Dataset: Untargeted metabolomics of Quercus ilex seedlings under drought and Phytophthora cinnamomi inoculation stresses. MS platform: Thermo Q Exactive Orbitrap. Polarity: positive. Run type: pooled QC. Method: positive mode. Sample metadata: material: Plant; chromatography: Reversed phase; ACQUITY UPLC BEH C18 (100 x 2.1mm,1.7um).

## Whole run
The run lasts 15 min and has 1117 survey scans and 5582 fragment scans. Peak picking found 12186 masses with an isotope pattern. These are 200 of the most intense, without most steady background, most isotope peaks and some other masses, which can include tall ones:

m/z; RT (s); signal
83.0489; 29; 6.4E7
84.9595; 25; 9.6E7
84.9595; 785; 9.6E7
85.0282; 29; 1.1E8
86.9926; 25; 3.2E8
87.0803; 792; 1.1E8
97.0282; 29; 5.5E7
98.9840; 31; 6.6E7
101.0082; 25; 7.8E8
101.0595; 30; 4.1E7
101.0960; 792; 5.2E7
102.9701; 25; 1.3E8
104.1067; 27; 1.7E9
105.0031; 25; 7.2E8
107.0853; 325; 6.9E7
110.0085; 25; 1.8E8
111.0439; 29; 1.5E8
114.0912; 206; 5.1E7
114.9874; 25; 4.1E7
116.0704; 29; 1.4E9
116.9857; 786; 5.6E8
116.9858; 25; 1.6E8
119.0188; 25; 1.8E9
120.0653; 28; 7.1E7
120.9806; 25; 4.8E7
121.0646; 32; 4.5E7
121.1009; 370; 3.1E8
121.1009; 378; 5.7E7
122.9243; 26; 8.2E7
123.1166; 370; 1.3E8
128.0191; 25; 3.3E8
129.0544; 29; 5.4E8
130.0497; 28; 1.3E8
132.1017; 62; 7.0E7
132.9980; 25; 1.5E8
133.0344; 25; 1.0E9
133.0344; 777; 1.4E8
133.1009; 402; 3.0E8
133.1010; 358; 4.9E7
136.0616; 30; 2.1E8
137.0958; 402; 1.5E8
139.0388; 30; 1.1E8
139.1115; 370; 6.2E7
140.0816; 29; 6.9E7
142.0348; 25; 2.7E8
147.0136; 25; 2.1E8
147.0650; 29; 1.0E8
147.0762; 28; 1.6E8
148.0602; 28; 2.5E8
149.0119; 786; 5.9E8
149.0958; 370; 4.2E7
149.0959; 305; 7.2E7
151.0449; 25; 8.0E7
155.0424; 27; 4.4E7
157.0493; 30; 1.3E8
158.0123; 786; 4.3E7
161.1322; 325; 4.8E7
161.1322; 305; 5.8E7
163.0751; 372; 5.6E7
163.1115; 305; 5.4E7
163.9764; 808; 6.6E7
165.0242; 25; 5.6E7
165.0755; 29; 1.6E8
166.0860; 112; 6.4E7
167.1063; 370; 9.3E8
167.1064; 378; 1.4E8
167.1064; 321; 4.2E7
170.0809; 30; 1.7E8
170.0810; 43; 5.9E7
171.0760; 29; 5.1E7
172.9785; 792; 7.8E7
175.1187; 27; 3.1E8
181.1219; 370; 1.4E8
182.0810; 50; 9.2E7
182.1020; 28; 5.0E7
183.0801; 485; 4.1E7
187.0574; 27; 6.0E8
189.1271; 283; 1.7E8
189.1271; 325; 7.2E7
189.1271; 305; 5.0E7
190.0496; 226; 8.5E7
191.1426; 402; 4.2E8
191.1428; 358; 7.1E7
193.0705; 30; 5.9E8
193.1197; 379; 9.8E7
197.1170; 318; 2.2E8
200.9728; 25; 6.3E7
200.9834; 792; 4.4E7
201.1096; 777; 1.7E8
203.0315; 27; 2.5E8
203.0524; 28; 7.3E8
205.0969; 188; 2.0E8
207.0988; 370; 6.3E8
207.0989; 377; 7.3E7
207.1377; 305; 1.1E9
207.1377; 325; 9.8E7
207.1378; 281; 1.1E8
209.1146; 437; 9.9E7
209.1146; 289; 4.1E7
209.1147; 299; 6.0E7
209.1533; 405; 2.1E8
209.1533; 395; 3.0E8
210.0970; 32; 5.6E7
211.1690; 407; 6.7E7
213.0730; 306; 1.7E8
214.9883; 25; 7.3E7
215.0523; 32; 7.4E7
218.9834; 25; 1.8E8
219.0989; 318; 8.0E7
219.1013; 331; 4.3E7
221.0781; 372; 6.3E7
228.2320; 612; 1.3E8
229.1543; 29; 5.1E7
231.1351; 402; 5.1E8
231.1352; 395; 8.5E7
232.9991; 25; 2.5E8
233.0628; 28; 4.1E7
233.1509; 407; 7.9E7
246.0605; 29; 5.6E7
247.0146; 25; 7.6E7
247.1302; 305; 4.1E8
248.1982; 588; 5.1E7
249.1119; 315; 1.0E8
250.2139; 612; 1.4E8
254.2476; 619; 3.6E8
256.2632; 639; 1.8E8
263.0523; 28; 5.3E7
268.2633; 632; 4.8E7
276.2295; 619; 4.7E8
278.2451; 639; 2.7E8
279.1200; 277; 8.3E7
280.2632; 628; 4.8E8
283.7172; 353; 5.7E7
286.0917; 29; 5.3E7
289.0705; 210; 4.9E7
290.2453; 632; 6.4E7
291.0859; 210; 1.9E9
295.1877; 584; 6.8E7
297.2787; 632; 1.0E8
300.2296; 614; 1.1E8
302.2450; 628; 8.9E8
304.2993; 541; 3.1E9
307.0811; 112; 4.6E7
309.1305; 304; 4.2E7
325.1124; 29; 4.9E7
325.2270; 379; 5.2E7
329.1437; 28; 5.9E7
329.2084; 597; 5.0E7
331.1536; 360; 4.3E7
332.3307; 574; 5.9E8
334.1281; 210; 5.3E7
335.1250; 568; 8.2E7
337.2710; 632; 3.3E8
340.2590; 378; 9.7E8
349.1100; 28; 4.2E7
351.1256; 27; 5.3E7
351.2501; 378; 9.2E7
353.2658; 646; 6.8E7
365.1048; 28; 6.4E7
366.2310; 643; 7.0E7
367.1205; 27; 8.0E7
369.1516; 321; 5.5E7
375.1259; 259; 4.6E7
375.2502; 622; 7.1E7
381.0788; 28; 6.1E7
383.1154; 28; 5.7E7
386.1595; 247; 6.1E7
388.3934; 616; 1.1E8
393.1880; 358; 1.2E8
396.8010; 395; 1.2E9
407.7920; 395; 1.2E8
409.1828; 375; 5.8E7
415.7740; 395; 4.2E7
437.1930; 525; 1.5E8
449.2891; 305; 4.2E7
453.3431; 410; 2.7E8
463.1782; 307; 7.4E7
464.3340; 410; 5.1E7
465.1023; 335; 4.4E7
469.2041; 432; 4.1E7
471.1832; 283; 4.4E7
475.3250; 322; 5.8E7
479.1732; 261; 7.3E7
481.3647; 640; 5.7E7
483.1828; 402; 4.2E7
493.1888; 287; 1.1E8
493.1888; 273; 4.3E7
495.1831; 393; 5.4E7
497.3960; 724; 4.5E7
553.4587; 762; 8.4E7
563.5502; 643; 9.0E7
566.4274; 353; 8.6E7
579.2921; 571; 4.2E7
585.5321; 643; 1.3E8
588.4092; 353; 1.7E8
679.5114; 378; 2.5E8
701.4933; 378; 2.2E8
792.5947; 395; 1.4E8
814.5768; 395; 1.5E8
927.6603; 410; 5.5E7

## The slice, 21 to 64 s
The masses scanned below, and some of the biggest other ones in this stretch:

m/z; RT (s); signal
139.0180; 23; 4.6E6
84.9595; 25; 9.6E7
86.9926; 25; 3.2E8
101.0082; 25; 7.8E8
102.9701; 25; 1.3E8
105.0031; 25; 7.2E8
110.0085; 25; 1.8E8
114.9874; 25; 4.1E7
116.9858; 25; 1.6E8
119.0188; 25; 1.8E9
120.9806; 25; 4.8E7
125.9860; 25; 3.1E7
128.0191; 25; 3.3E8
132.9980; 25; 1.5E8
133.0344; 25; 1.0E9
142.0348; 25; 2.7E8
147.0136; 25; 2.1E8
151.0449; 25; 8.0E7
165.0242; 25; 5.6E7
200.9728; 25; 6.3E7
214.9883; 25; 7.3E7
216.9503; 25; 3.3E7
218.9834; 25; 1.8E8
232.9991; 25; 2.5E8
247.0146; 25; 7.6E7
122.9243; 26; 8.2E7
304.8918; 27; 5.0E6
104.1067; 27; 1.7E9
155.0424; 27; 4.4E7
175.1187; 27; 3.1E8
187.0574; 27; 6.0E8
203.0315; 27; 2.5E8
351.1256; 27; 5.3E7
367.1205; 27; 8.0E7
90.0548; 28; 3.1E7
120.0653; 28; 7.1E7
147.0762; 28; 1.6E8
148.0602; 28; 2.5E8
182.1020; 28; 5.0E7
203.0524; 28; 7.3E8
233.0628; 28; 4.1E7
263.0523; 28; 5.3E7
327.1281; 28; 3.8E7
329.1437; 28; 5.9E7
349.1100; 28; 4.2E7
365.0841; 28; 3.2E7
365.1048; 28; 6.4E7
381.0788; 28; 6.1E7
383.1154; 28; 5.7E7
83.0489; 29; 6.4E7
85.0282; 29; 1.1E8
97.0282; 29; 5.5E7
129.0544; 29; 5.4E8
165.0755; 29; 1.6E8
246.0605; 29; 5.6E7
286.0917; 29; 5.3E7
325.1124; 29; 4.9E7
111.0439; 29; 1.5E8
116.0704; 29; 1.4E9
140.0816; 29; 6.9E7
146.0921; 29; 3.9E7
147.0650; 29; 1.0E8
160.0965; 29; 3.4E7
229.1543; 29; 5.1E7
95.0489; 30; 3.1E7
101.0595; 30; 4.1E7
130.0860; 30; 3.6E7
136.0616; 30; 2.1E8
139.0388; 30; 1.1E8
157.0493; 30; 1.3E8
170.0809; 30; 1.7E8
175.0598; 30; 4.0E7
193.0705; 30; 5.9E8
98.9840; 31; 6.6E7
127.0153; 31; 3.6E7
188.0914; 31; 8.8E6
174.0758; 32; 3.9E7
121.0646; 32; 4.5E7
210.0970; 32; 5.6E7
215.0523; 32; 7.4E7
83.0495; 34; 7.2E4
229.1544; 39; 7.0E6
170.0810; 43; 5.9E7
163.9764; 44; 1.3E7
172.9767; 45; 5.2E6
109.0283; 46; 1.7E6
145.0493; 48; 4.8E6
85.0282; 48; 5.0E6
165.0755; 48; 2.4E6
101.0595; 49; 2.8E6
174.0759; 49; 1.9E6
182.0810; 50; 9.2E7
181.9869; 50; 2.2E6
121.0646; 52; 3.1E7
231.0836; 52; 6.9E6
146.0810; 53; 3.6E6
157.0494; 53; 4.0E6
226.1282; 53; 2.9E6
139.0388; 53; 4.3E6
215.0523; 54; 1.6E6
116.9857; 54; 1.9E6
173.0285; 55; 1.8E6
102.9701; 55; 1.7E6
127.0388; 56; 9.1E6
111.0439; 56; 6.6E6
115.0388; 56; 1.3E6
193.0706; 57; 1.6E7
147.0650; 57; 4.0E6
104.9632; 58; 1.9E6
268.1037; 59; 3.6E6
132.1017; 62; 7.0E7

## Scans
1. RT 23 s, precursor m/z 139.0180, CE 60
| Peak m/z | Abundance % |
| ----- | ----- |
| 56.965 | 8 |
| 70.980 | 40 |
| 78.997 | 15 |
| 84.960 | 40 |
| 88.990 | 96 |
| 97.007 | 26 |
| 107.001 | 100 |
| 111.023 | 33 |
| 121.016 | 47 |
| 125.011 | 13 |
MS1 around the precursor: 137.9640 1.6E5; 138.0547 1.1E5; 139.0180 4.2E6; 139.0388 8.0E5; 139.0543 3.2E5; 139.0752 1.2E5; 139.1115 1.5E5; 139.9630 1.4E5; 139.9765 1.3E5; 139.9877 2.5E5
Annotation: Precursor loses CO to 111.023, C2H2O to 97.007, C2H4O2 to 78.997.

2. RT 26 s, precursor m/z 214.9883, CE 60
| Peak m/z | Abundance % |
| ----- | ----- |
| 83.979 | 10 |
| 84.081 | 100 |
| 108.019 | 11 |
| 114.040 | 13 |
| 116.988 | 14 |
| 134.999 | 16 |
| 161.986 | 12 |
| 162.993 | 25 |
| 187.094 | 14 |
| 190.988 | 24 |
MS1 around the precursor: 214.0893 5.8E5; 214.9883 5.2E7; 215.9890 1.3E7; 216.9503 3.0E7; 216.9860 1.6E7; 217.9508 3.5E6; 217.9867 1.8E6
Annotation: Fragments with one fitting formula: 108.019 C4H2N3O+.

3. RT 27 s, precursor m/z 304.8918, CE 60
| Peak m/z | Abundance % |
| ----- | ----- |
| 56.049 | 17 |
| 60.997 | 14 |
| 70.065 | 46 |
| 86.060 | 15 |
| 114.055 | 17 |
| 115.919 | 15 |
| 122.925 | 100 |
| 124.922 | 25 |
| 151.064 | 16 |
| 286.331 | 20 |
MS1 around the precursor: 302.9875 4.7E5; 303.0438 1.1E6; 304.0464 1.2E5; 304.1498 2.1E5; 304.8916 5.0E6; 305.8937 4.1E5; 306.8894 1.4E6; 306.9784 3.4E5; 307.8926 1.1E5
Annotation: Fragments with one fitting formula: 86.060 C4H8NO+, 70.065 C4H8N+, 56.049 C3H6N+.

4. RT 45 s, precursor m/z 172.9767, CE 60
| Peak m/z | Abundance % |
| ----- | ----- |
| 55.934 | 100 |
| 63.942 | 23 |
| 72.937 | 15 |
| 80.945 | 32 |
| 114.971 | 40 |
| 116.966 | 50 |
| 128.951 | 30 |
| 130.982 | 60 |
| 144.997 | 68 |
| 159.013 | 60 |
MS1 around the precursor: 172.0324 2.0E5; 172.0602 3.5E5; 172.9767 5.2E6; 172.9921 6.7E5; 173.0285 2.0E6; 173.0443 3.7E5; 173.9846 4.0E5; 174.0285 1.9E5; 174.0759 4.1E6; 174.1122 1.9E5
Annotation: Reads as inorganic or metal-containing ion.

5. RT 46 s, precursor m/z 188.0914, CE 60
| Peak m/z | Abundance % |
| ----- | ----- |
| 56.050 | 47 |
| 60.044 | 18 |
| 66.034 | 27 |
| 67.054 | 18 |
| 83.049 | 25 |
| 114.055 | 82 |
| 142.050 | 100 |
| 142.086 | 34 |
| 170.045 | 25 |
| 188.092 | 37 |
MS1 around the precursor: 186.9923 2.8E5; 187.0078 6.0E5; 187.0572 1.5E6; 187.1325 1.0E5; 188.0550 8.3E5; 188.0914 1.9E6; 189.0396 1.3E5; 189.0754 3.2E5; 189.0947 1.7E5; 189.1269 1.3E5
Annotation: Likely formula C8H13NO4 ([M+H]+, ion C8H14NO4+).
Annotated peaks: m/z 56.050 C3H6N+; m/z 60.044 C2H6NO+; m/z 66.034 C4H4N+; m/z 67.054 C5H7+; m/z 83.049 C5H7O+; m/z 114.055 C5H8NO2+ loss of C3H6O2; m/z 142.050 C6H8NO3+ loss of C2H6O; m/z 142.086 C7H12NO2+ loss of CH2O2; m/z 188.092 C8H14NO4+ (precursor)

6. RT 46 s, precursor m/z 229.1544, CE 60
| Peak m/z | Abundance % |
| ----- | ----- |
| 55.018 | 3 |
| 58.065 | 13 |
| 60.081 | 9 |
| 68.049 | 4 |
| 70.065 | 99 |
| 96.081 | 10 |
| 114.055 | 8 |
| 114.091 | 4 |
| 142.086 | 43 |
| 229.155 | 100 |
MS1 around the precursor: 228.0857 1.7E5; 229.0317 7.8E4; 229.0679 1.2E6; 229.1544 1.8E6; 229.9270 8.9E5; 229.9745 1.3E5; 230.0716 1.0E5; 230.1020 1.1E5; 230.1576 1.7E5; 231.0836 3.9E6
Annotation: Ion formula C11H21N2O3+; adduct and structure open. Likely class: Carboxylic acids and derivatives.
Annotated peaks: m/z 58.065 C3H8N+; m/z 60.081 C3H10N+; m/z 70.065 C4H8N+; m/z 96.081 C6H10N+; m/z 114.055 C5H8NO2+; m/z 114.091 C6H12NO+; m/z 142.086 C7H12NO2+ loss of C4H9NO; m/z 229.155 C11H21N2O3+ (precursor)

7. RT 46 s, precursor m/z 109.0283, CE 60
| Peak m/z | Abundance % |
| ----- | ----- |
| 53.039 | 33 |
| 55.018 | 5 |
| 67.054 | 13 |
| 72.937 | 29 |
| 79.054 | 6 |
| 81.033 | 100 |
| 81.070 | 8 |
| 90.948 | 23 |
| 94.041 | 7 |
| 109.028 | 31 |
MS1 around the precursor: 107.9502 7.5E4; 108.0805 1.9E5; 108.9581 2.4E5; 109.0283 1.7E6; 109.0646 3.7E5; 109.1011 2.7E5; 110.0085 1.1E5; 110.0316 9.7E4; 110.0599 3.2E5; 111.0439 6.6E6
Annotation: Ion formula C6H5O2+; adduct and structure open.
Ranked candidates: 5-Hydroxymethyl-2-furancarboxaldehyde, O=Cc1ccc(CO)o1 as [M+H-H2O]+ (0.09); pyrylium-3-carbaldehyde, O=Cc1ccc[o+]c1 as [M]+ (0.04); 1,4-benzoquinone, O=C1C=CC(=O)C=C1 as [M+H]+ (0.04); 4-oxohexa-2,5-dienoic acid, C=CC(=O)C=CC(=O)O as [M+H-H2O]+ (0.04); other (0.79)
Annotated peaks: m/z 53.039 C4H5+ loss of C2O2; m/z 55.018 C3H3O+ loss of C3H2O; m/z 81.033 C5H5O+ loss of CO; m/z 109.028 C6H5O2+ (precursor)

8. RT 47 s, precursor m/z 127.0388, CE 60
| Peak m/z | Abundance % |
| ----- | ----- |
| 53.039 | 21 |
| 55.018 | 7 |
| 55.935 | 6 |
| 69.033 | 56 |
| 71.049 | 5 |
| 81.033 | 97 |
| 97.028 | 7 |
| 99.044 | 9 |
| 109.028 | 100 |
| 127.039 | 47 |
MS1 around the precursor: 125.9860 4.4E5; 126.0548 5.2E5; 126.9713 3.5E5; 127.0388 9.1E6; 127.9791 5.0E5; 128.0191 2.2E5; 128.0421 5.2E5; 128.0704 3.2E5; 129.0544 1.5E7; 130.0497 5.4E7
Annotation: Ion formula C6H7O3+; adduct and structure open.
Annotated peaks: m/z 53.039 C4H5+ loss of C2H2O3; m/z 55.018 C3H3O+ loss of C3H4O2; m/z 69.033 C4H5O+ loss of C2H2O2; m/z 71.049 C4H7O+ loss of C2O2; m/z 81.033 C5H5O+ loss of CH2O2; m/z 97.028 C5H5O2+ loss of CH2O; m/z 99.044 C5H7O2+ loss of CO; m/z 109.028 C6H5O2+ loss of H2O; m/z 127.039 C6H7O3+ (precursor)

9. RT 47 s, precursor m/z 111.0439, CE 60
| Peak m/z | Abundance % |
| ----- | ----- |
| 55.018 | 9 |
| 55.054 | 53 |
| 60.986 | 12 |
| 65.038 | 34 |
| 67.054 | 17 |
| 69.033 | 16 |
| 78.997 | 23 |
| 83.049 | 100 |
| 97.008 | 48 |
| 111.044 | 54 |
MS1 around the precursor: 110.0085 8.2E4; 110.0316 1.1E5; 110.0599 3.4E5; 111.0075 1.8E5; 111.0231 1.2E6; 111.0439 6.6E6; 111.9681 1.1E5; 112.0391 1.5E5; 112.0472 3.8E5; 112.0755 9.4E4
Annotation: Ion formula C6H7O2+; adduct and structure open. Possibly formed in the source.
Annotated peaks: m/z 55.018 C3H3O+ loss of C3H4O; m/z 55.054 C4H7+ loss of C2O2; m/z 65.038 C5H5+ loss of CH2O2; m/z 67.054 C5H7+ loss of CO2; m/z 69.033 C4H5O+ loss of C2H2O; m/z 83.049 C5H7O+ loss of CO; m/z 111.044 C6H7O2+ (precursor)

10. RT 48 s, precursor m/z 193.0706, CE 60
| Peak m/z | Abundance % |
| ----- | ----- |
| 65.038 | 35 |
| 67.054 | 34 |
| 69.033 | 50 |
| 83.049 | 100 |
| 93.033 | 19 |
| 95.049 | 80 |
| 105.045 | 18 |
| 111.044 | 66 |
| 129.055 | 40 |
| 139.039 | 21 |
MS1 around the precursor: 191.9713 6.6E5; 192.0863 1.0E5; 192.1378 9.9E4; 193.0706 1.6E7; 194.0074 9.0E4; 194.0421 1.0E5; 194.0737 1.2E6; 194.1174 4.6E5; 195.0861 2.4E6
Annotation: Quinic acid, C7H12O6, [M+H]+, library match (level 2). SMILES O=C(O)C1(O)CC(O)C(O)C(O)C1. Belongs to Organic oxygen compounds > Organooxygen compounds.
Annotated peaks: m/z 65.038 C5H5+; m/z 67.054 C5H7+; m/z 69.033 C4H5O+; m/z 83.049 C5H7O+; m/z 93.033 C6H5O+; m/z 95.049 C6H7O+; m/z 111.044 C6H7O2+; m/z 129.055 C6H9O3+ loss of CH2O2 + H2O; m/z 139.039 C7H7O3+ loss of 3 H2O

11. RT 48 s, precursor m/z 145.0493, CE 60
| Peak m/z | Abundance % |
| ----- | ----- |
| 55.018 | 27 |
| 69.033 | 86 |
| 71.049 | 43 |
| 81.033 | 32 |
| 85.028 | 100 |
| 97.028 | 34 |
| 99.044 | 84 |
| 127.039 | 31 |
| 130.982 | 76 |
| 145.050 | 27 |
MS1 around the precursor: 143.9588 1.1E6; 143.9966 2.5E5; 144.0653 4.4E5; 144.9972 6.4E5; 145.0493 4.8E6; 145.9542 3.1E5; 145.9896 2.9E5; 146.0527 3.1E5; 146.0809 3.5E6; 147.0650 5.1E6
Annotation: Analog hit: Monomethyl glutaric acid | COC(=O)CCCC(=O)O | [M+H-H2O]+ | delta +15.9949 | +O. That gives C6H9O4+. Treat the relationship as a lead only.
Annotated peaks: m/z 55.018 C3H3O+ loss of C3H6O3; m/z 69.033 C4H5O+ loss of C2H4O3; m/z 71.049 C4H7O+ loss of C2H2O3; m/z 81.033 C5H5O+ loss of CH2O2 + H2O; m/z 85.028 C4H5O2+ loss of C2H4O2; m/z 97.028 C5H5O2+ loss of CH4O2; m/z 99.044 C5H7O2+ loss of CH2O2; m/z 127.039 C6H7O3+ loss of H2O; m/z 145.050 C6H9O4+ (precursor)

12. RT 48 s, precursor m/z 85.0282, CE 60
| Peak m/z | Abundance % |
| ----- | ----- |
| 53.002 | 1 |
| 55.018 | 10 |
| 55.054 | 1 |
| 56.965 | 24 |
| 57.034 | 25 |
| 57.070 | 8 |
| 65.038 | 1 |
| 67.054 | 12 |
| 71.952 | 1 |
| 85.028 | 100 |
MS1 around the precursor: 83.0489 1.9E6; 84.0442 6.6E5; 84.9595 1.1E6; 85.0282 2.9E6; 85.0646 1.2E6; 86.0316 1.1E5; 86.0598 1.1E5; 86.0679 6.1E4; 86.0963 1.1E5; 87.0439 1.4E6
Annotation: Likely formula C4H4O2 ([M+H]+, ion C4H5O2+).

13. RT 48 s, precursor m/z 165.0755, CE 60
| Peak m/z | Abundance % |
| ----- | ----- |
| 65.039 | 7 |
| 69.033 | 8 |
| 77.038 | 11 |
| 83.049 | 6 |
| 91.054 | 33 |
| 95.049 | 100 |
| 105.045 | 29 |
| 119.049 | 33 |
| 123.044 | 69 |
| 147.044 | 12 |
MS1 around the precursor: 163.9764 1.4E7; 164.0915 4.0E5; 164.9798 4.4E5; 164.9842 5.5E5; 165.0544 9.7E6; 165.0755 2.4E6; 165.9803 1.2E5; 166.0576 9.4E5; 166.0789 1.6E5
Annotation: Likely formula C6H12O5 ([M+H]+, ion C6H13O5+). Some main peaks are unassigned, so the spectrum may be mixed. The spectrum may be mixed.

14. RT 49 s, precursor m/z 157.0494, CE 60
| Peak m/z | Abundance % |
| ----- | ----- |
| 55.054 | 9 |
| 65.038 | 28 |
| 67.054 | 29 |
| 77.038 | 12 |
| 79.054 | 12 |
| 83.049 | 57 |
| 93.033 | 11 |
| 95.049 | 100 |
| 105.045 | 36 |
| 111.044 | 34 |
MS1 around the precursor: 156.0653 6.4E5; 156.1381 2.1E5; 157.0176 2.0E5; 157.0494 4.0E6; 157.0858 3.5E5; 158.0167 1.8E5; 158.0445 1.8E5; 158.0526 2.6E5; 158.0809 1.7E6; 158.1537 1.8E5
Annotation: Ion formula C7H9O4+; adduct and structure open. Possibly formed in the source.
Annotated peaks: m/z 55.054 C4H7+; m/z 65.038 C5H5+ loss of C2H4O4; m/z 67.054 C5H7+ loss of C2H2O4; m/z 77.038 C6H5+ loss of CH4O4; m/z 79.054 C6H7+ loss of CH2O4; m/z 83.049 C5H7O+ loss of C2H2O3; m/z 93.033 C6H5O+ loss of CH2O2 + H2O; m/z 95.049 C6H7O+ loss of CH2O3; m/z 111.044 C6H7O2+ loss of CH2O2

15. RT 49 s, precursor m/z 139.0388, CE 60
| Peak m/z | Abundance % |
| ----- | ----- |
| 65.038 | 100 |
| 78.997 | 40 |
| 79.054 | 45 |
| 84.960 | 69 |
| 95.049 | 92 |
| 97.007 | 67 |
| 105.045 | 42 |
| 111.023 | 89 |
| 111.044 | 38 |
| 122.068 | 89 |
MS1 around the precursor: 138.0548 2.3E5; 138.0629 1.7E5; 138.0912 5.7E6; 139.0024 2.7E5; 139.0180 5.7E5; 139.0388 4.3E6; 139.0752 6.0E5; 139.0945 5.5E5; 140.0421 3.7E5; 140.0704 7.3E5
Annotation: Best ion formula, uncertain: C7H7O3+. Possibly formed in the source. Some main peaks are unassigned, so the spectrum may be mixed.

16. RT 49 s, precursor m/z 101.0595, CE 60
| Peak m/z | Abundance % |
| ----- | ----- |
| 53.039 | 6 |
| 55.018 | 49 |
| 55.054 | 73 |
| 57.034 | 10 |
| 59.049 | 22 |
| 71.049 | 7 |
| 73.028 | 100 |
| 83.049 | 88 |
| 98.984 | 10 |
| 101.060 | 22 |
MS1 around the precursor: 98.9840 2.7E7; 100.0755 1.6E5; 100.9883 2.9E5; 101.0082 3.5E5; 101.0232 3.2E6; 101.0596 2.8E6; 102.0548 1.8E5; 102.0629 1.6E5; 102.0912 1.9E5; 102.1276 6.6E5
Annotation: Likely formula C5H8O2 ([M+H]+, ion C5H9O2+).
Annotated peaks: m/z 53.039 C4H5+ loss of CH4O2; m/z 55.018 C3H3O+ loss of C2H6O; m/z 55.054 C4H7+ loss of CH2O2; m/z 57.034 C3H5O+ loss of C2H4O; m/z 59.049 C3H7O+ loss of C2H2O; m/z 71.049 C4H7O+ loss of CH2O; m/z 73.028 C3H5O2+ loss of C2H4; m/z 83.049 C5H7O+ loss of H2O; m/z 101.060 C5H9O2+ (precursor)

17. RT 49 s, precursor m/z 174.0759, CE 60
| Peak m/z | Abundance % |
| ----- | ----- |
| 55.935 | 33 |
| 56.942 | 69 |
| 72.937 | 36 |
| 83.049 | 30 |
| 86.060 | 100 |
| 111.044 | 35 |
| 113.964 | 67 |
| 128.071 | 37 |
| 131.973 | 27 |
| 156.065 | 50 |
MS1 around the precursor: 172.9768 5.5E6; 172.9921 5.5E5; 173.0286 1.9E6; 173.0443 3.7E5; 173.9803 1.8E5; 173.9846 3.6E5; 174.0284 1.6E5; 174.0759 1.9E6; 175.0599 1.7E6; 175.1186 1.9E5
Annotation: Ion formula C7H12NO4+; adduct and structure open.
Annotated peaks: m/z 83.049 C5H7O+ loss of C2H5NO3; m/z 86.060 C4H8NO+ loss of C3H4O3; m/z 111.044 C6H7O2+ loss of CH5NO2; m/z 128.071 C6H10NO2+ loss of CH2O2; m/z 156.065 C7H10NO3+ loss of H2O

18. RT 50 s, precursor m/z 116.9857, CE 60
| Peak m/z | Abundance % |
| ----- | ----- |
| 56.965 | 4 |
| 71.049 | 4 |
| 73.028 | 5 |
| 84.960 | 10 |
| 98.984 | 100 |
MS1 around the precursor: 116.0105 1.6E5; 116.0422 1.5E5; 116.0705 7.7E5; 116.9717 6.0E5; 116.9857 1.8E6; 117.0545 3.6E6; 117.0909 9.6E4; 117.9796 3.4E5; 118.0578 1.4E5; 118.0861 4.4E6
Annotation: Reads as inorganic or metal-containing ion. The spectrum may be mixed.

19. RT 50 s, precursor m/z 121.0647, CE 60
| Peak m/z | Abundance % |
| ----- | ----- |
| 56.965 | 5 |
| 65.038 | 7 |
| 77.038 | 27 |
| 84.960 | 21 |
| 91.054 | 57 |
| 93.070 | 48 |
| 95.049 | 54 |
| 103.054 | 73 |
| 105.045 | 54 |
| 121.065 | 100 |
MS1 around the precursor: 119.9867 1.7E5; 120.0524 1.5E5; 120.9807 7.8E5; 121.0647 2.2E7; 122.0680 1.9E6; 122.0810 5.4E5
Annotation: Ion formula C8H9O+; adduct and structure open.
Annotated peaks: m/z 65.038 C5H5+ loss of C3H4O; m/z 77.038 C6H5+ loss of C2H4O; m/z 91.054 C7H7+ loss of CH2O; m/z 93.070 C7H9+ loss of CO; m/z 95.049 C6H7O+ loss of C2H2; m/z 103.054 C8H7+ loss of H2O; m/z 121.065 C8H9O+ (precursor)

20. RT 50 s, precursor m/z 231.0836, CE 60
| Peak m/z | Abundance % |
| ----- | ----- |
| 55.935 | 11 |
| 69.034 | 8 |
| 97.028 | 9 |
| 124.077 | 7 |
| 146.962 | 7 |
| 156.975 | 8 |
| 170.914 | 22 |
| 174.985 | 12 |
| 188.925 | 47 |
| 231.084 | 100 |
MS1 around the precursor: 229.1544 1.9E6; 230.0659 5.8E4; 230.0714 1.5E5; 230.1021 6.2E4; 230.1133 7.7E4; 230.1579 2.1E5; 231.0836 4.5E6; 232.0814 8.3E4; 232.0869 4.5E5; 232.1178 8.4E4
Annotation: Ion formula C8H16NaO6+; adduct and structure open. Another ion of the same compound would help confirm this.

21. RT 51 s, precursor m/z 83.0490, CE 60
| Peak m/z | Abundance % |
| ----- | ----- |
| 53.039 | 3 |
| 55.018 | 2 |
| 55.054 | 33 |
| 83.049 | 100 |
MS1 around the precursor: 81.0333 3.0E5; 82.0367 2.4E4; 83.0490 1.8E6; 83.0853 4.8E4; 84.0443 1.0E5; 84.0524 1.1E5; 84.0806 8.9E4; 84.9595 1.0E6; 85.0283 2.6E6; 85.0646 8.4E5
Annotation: Ion formula C5H7O+; adduct and structure open.
Annotated peaks: m/z 53.039 C4H5+ loss of CH2O; m/z 55.018 C3H3O+ loss of C2H4; m/z 55.054 C4H7+ loss of CO; m/z 83.049 C5H7O+ (precursor)

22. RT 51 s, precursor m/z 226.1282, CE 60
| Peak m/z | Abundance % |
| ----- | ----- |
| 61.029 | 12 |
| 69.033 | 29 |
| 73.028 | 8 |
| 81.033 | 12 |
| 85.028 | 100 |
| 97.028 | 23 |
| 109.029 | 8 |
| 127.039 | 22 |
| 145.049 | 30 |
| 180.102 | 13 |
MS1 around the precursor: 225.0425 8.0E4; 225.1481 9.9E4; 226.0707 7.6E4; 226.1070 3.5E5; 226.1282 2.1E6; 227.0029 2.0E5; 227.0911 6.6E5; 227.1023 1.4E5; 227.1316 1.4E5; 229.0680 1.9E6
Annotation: [M+NH4]+ of C8H16O6; a weak lead is Eleutheroside C, CCOC1OC(CO)C(O)C(O)C1O or something close to it.
Annotated peaks: m/z 61.029 C2H5O2+; m/z 69.033 C4H5O+; m/z 73.028 C3H5O2+; m/z 81.033 C5H5O+; m/z 85.028 C4H5O2+; m/z 97.028 C5H5O2+; m/z 109.029 C6H5O2+; m/z 127.039 C6H7O3+; m/z 145.049 C6H9O4+

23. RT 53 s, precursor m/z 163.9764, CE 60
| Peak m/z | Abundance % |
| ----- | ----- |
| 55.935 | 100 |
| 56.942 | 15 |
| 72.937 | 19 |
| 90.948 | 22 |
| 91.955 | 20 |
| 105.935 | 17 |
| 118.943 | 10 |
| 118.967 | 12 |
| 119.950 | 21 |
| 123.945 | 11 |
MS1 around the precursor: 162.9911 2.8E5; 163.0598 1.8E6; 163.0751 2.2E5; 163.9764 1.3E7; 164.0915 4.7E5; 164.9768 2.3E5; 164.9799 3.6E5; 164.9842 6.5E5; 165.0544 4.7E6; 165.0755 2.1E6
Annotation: Reads as inorganic or metal-containing ion.

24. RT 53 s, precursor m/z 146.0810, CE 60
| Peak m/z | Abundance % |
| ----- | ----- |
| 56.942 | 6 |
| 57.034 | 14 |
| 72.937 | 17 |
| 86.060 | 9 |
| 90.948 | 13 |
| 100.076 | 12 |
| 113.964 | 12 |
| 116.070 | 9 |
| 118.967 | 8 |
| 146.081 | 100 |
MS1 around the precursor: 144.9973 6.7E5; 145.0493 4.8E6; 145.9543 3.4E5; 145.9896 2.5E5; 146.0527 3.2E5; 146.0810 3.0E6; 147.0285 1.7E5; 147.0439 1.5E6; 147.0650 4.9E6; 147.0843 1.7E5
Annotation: Best ion formula, uncertain: C6H12NO3+.

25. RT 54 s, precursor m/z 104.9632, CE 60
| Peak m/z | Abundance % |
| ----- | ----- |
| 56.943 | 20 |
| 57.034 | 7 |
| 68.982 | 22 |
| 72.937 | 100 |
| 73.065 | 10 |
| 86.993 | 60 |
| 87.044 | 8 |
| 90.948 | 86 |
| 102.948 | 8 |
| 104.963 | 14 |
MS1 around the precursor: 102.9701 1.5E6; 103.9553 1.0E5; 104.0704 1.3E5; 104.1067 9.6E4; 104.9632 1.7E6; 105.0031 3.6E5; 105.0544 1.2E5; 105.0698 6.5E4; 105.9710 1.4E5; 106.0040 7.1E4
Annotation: Reads as inorganic or metal-containing ion.

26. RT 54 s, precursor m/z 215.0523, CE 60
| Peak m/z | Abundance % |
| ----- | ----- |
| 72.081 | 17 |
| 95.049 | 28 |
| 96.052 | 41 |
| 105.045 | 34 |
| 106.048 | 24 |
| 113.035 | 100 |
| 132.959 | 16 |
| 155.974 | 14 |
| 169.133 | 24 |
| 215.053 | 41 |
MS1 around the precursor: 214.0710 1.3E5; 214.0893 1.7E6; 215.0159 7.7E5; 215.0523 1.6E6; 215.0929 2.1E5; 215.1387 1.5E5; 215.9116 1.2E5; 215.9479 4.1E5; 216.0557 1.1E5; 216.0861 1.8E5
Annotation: Ion formula C7H12NaO6+; adduct and structure open. Another ion of the same compound would help confirm this. Some main peaks are unassigned, so the spectrum may be mixed. The spectrum may be mixed.

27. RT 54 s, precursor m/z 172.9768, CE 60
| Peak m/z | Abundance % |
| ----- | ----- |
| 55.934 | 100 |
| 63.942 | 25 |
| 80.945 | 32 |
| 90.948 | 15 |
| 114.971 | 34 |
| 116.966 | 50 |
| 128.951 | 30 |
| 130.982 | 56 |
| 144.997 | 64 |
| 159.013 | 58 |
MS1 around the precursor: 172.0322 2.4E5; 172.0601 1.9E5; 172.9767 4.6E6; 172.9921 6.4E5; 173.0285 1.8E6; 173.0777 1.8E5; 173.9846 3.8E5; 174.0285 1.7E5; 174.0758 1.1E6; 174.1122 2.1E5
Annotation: Reads as inorganic or metal-containing ion.

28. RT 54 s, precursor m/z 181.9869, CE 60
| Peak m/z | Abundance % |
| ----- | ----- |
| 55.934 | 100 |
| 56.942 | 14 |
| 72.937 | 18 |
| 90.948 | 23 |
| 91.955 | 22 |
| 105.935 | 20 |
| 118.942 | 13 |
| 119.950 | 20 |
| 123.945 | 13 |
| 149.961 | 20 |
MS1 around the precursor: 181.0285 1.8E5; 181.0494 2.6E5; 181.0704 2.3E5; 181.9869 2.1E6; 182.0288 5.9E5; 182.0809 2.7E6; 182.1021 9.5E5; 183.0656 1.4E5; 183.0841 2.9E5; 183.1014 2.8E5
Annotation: Reads as inorganic or metal-containing ion. The spectrum may be mixed.

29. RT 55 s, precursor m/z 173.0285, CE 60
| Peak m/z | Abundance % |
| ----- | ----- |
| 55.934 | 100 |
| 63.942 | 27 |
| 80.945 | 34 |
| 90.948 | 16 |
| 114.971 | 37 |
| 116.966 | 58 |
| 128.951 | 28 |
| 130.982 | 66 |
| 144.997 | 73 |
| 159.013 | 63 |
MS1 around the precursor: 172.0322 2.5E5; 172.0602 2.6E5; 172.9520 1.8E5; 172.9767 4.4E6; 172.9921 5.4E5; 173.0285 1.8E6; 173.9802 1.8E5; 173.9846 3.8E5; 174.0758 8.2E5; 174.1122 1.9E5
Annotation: Reads as inorganic or metal-containing ion. The spectrum may be mixed.

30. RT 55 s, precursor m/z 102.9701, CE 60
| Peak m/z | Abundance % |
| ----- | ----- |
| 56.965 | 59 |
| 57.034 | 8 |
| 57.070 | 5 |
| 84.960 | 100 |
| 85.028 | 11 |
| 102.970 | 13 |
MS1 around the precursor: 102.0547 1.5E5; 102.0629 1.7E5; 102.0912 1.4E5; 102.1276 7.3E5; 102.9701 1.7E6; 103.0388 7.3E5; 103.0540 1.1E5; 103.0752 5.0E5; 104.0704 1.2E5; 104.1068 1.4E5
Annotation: Reads as inorganic or metal-containing ion. This scan alone may not settle the call.

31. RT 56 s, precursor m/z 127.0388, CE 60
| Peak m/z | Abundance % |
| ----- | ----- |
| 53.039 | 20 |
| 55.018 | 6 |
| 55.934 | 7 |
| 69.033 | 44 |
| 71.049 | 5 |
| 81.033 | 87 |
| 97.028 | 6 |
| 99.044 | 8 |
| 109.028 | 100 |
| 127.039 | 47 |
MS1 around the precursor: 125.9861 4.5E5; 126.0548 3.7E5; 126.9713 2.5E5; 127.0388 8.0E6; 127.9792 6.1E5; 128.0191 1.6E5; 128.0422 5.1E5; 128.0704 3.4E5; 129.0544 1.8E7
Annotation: Ion formula C6H7O3+; adduct and structure open. Likely class: Organooxygen compounds. Possibly formed in the source.
Annotated peaks: m/z 53.039 C4H5+ loss of C2H2O3; m/z 55.018 C3H3O+ loss of C3H4O2; m/z 69.033 C4H5O+ loss of C2H2O2; m/z 71.049 C4H7O+ loss of C2O2; m/z 81.033 C5H5O+ loss of CH2O2; m/z 97.028 C5H5O2+ loss of CH2O; m/z 99.044 C5H7O2+ loss of CO; m/z 109.028 C6H5O2+ loss of H2O; m/z 127.039 C6H7O3+ (precursor)

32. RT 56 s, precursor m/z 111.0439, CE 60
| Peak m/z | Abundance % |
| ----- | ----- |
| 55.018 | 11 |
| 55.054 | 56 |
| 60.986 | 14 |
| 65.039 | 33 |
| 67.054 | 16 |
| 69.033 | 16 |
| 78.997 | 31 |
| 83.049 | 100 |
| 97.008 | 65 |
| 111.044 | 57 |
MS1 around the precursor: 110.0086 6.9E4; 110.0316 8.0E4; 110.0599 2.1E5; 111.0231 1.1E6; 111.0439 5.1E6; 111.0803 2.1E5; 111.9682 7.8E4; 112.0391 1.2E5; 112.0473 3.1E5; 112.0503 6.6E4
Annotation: Ion formula C6H7O2+; adduct and structure open. Possibly formed in the source.
Annotated peaks: m/z 55.018 C3H3O+ loss of C3H4O; m/z 55.054 C4H7+ loss of C2O2; m/z 65.039 C5H5+ loss of CH2O2; m/z 67.054 C5H7+ loss of CO2; m/z 69.033 C4H5O+ loss of C2H2O; m/z 83.049 C5H7O+ loss of CO; m/z 111.044 C6H7O2+ (precursor)

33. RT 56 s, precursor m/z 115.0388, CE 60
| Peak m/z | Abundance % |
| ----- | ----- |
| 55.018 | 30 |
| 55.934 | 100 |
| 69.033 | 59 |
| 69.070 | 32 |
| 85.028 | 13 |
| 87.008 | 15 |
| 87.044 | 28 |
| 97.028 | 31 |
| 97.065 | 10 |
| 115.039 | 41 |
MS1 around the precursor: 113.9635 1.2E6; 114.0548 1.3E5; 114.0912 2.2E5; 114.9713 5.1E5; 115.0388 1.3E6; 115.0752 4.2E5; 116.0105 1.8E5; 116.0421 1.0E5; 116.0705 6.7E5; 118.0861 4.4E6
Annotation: Likely formula C5H6O3 ([M+H]+, ion C5H7O3+).
Ranked candidates for C5H6O3 [M+H]+: CC1=C(O)C(=O)CO1 (0.06); 1,4-dioxepin-6-one, O=C1COC=COC1 (0.04); methyl 2-oxobut-3-enoate, C=CC(=O)C(=O)OC (0.03); other (0.87)
Annotated peaks: m/z 55.018 C3H3O+ loss of C2H4O2; m/z 69.033 C4H5O+ loss of CH2O2; m/z 85.028 C4H5O2+ loss of CH2O; m/z 87.008 C3H3O3+ loss of C2H4; m/z 87.044 C4H7O2+ loss of CO; m/z 97.028 C5H5O2+ loss of H2O; m/z 115.039 C5H7O3+ (precursor)

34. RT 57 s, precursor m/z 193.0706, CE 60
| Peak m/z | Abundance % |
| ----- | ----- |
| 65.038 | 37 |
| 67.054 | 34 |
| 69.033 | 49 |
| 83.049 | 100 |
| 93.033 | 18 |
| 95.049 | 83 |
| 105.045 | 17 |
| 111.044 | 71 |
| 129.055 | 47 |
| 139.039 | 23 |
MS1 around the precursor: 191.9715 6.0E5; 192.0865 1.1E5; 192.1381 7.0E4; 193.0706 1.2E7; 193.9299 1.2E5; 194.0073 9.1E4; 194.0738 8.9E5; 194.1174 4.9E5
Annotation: Putatively Quinic acid (C7H12O6, [M+H]+): O=C(O)C1(O)CC(O)C(O)C(O)C1. (Organic oxygen compounds > Organooxygen compounds).
Annotated peaks: m/z 65.038 C5H5+; m/z 67.054 C5H7+; m/z 69.033 C4H5O+; m/z 83.049 C5H7O+; m/z 93.033 C6H5O+; m/z 95.049 C6H7O+; m/z 111.044 C6H7O2+; m/z 129.055 C6H9O3+ loss of CH2O2 + H2O; m/z 139.039 C7H7O3+ loss of 3 H2O

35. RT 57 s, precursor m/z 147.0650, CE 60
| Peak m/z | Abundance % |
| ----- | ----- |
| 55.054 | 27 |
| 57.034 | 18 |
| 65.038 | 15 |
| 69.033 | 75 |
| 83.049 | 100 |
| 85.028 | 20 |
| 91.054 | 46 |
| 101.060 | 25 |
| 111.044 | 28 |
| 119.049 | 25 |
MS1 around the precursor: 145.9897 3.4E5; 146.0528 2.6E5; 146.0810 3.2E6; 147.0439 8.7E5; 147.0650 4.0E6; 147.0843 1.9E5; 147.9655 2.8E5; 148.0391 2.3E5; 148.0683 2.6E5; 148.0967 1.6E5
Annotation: Ion formula C6H11O4+; adduct and structure open. Possibly formed in the source.
Annotated peaks: m/z 55.054 C4H7+ loss of C2H4O4; m/z 57.034 C3H5O+ loss of C3H6O3; m/z 65.038 C5H5+; m/z 69.033 C4H5O+ loss of C2H6O3; m/z 83.049 C5H7O+ loss of CH2O2 + H2O; m/z 85.028 C4H5O2+ loss of C2H6O2; m/z 101.060 C5H9O2+ loss of CH2O2; m/z 111.044 C6H7O2+ loss of 2 H2O

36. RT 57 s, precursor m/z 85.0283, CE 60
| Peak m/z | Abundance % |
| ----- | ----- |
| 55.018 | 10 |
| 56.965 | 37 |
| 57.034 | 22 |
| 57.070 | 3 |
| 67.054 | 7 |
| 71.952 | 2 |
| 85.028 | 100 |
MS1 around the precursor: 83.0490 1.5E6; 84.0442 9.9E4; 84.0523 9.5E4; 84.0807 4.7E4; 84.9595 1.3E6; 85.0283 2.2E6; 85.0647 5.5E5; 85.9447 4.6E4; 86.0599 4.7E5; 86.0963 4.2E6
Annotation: Likely formula C4H4O2 ([M+H]+, ion C4H5O2+).

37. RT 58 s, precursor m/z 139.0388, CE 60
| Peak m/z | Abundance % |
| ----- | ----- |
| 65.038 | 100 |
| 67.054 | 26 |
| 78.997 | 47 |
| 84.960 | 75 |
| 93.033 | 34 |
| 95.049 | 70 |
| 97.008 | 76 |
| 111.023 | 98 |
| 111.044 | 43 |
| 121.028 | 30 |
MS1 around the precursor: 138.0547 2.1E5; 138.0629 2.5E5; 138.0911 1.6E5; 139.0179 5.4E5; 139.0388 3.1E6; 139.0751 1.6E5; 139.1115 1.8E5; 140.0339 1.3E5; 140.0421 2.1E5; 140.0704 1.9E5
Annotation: Best ion formula, uncertain: C7H7O3+. Possibly formed in the source.

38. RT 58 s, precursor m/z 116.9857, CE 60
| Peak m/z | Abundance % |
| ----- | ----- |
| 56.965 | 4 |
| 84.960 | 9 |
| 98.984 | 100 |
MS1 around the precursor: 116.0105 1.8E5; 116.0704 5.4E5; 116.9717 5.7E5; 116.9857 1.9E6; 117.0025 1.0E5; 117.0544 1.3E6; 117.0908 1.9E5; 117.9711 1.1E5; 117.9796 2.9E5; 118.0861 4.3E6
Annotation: Reads as inorganic or metal-containing ion. The spectrum may be mixed.

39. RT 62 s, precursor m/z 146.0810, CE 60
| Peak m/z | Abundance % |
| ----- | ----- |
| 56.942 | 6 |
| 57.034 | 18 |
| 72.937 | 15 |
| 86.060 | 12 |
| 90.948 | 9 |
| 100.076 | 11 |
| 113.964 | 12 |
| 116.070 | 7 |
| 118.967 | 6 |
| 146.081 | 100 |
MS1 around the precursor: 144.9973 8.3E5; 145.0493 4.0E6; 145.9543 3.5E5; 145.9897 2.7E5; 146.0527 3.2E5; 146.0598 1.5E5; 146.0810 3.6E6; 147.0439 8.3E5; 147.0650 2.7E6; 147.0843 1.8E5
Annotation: Best ion formula, uncertain: C6H12NO3+.

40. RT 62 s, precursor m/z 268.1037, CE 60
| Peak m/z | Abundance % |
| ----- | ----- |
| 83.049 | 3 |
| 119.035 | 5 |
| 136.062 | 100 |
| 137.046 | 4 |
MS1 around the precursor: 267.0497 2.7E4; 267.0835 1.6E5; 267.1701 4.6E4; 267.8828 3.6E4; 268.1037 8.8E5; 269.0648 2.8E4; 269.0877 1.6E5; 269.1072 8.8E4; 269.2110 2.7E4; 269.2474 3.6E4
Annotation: Likely Adenosine, Nc1ncnc2c1ncn2C1OC(CO)C(O)C1O (C10H13N5O4, [M+H]+). Likely class: Purine nucleosides.
Ranked candidates for C10H13N5O4 [M+H]+: Adenosine, Nc1ncnc2c1ncn2C1OC(CO)C(O)C1O (0.84); other (0.16)
Annotated peaks: m/z 119.035 C5H3N4+; m/z 136.062 C5H6N5+ protonated adenine

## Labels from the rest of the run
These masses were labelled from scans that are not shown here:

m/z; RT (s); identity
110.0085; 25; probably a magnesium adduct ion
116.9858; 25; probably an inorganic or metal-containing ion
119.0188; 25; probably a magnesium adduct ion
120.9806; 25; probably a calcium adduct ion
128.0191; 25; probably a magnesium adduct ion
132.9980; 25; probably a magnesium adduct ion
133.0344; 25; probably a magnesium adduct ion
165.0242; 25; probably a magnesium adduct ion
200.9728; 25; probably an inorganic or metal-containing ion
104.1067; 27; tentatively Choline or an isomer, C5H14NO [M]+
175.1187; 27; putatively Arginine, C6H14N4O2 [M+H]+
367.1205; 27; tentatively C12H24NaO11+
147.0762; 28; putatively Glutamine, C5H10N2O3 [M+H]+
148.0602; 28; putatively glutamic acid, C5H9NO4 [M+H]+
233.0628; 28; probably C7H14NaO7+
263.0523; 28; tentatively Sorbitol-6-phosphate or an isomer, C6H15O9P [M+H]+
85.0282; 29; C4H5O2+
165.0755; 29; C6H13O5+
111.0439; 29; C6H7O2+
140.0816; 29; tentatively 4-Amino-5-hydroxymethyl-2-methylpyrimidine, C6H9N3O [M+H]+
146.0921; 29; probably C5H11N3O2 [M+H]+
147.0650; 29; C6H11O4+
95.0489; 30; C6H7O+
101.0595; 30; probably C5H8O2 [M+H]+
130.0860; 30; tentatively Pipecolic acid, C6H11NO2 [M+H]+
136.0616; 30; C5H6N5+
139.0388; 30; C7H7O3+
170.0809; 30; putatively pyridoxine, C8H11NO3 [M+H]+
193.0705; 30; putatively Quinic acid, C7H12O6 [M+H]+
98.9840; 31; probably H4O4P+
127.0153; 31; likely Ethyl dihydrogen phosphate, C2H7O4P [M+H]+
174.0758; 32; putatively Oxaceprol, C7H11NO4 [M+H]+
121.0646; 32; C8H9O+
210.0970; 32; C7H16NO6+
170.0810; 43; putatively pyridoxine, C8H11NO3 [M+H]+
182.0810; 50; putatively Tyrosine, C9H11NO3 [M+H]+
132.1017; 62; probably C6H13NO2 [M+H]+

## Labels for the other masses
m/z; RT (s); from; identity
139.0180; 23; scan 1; not assigned
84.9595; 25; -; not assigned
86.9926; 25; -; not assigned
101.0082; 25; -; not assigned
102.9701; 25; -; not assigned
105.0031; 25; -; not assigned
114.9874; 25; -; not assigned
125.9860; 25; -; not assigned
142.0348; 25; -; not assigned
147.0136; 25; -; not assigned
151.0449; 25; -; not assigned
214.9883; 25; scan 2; not assigned
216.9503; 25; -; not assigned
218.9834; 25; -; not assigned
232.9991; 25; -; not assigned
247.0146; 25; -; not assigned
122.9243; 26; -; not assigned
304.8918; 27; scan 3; not assigned
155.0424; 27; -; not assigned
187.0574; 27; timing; probably [M+Na]+ of the molecule that gives 165.0755 (C6H12O5)
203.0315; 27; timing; probably [M+K]+ of the molecule that gives 165.0755 (C6H12O5)
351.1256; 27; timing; probably [2M+Na]+ of the molecule that gives 165.0755 (C6H12O5)
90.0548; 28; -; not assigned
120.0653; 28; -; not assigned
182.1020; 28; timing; probably [M+NH4]+ of the molecule that gives 165.0755 (C6H12O5)
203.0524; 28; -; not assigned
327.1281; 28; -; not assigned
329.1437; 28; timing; probably [2M+H]+ of the molecule that gives 165.0755 (C6H12O5)
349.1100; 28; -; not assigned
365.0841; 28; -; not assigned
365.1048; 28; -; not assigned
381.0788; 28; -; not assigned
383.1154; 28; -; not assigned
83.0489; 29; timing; probably [M+H-H2O]+ of the molecule that gives 101.0595 (C5H8O2)
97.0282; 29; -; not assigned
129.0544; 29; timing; probably [M+H-2H2O]+ of the molecule that gives 165.0755 (C6H12O5)
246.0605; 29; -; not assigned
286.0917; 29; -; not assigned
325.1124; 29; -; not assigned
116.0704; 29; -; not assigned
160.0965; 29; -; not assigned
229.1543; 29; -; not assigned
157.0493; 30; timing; probably [M+H-2H2O]+ of the molecule that gives 193.0705 (putatively Quinic acid)
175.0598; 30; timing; probably [M+H-H2O]+ of the molecule that gives 193.0705 (putatively Quinic acid)
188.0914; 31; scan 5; probably C8H13NO4 [M+H]+
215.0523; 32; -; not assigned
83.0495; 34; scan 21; C5H7O+
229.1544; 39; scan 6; C11H21N2O3+
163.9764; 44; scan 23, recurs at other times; probably an inorganic or metal-containing ion (perhaps background, or a peak's tail)
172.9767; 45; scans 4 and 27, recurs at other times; probably an inorganic or metal-containing ion (perhaps background, or a peak's tail)
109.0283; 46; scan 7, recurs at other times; C6H5O2+ (perhaps background, or a peak's tail)
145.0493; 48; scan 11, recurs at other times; C6H9O4+ (perhaps background, or a peak's tail)
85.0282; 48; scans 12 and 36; probably C4H4O2 [M+H]+
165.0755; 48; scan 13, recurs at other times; probably C6H12O5 [M+H]+ (the spectrum may be mixed) (perhaps background, or a peak's tail)
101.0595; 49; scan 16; probably C5H8O2 [M+H]+
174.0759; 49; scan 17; C7H12NO4+
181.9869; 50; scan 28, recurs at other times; probably an inorganic or metal-containing ion (perhaps background, or a peak's tail)
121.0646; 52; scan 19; C8H9O+
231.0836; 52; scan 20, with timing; probably [M+Na]+ of the molecule that gives 226.1282 (tentatively Eleutheroside C or an isomer)
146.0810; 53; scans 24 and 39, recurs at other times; tentatively C6H12NO3+ (perhaps background, or a peak's tail)
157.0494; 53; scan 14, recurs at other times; C7H9O4+ (perhaps background, or a peak's tail)
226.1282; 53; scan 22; tentatively Eleutheroside C or an isomer, C8H16O6 [M+NH4]+
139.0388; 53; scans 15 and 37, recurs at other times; tentatively C7H7O3+ (the spectrum may be mixed) (perhaps background, or a peak's tail)
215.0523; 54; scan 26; probably C7H12NaO6+ (the spectrum may be mixed)
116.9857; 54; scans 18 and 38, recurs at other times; probably an inorganic or metal-containing ion (perhaps background, or a peak's tail)
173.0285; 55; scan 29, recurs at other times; probably an inorganic or metal-containing ion (perhaps background, or a peak's tail)
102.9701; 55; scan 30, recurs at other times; probably an inorganic or metal-containing ion (perhaps background, or a peak's tail)
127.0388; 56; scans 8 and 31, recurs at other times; C6H7O3+ (perhaps background, or a peak's tail)
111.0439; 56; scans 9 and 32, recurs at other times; C6H7O2+ (perhaps background, or a peak's tail)
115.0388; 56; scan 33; probably C5H6O3 [M+H]+
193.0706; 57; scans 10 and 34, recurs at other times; putatively Quinic acid, C7H12O6 [M+H]+ (perhaps background, or a peak's tail)
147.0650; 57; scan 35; C6H11O4+
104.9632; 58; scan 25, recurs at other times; probably an inorganic or metal-containing ion (perhaps background, or a peak's tail)
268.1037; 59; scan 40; likely Adenosine, C10H13N5O4 [M+H]+

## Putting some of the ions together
- At 29 s, 7 masses probably come from one molecule, C6H12O5: 165.0755 [M+H]+, 187.0574 [M+Na]+, 182.1020 [M+NH4]+, 203.0315 [M+K]+, 129.0544 [M+H-2H2O]+, 329.1437 [2M+H]+ and 351.1256 [2M+Na]+.
- At 30 s, 3 masses probably come from one molecule, putatively Quinic acid (C7H12O6): 193.0705 [M+H]+, 175.0598 [M+H-H2O]+ and 157.0493 [M+H-2H2O]+.
- At 30 s, 2 masses probably come from one molecule, C5H8O2: 101.0595 [M+H]+ and 83.0489 [M+H-H2O]+.
- At 53 s, 2 masses probably come from one molecule, tentatively Eleutheroside C or an isomer (C8H16O6): 226.1282 [M+NH4]+ and 231.0836 [M+Na]+.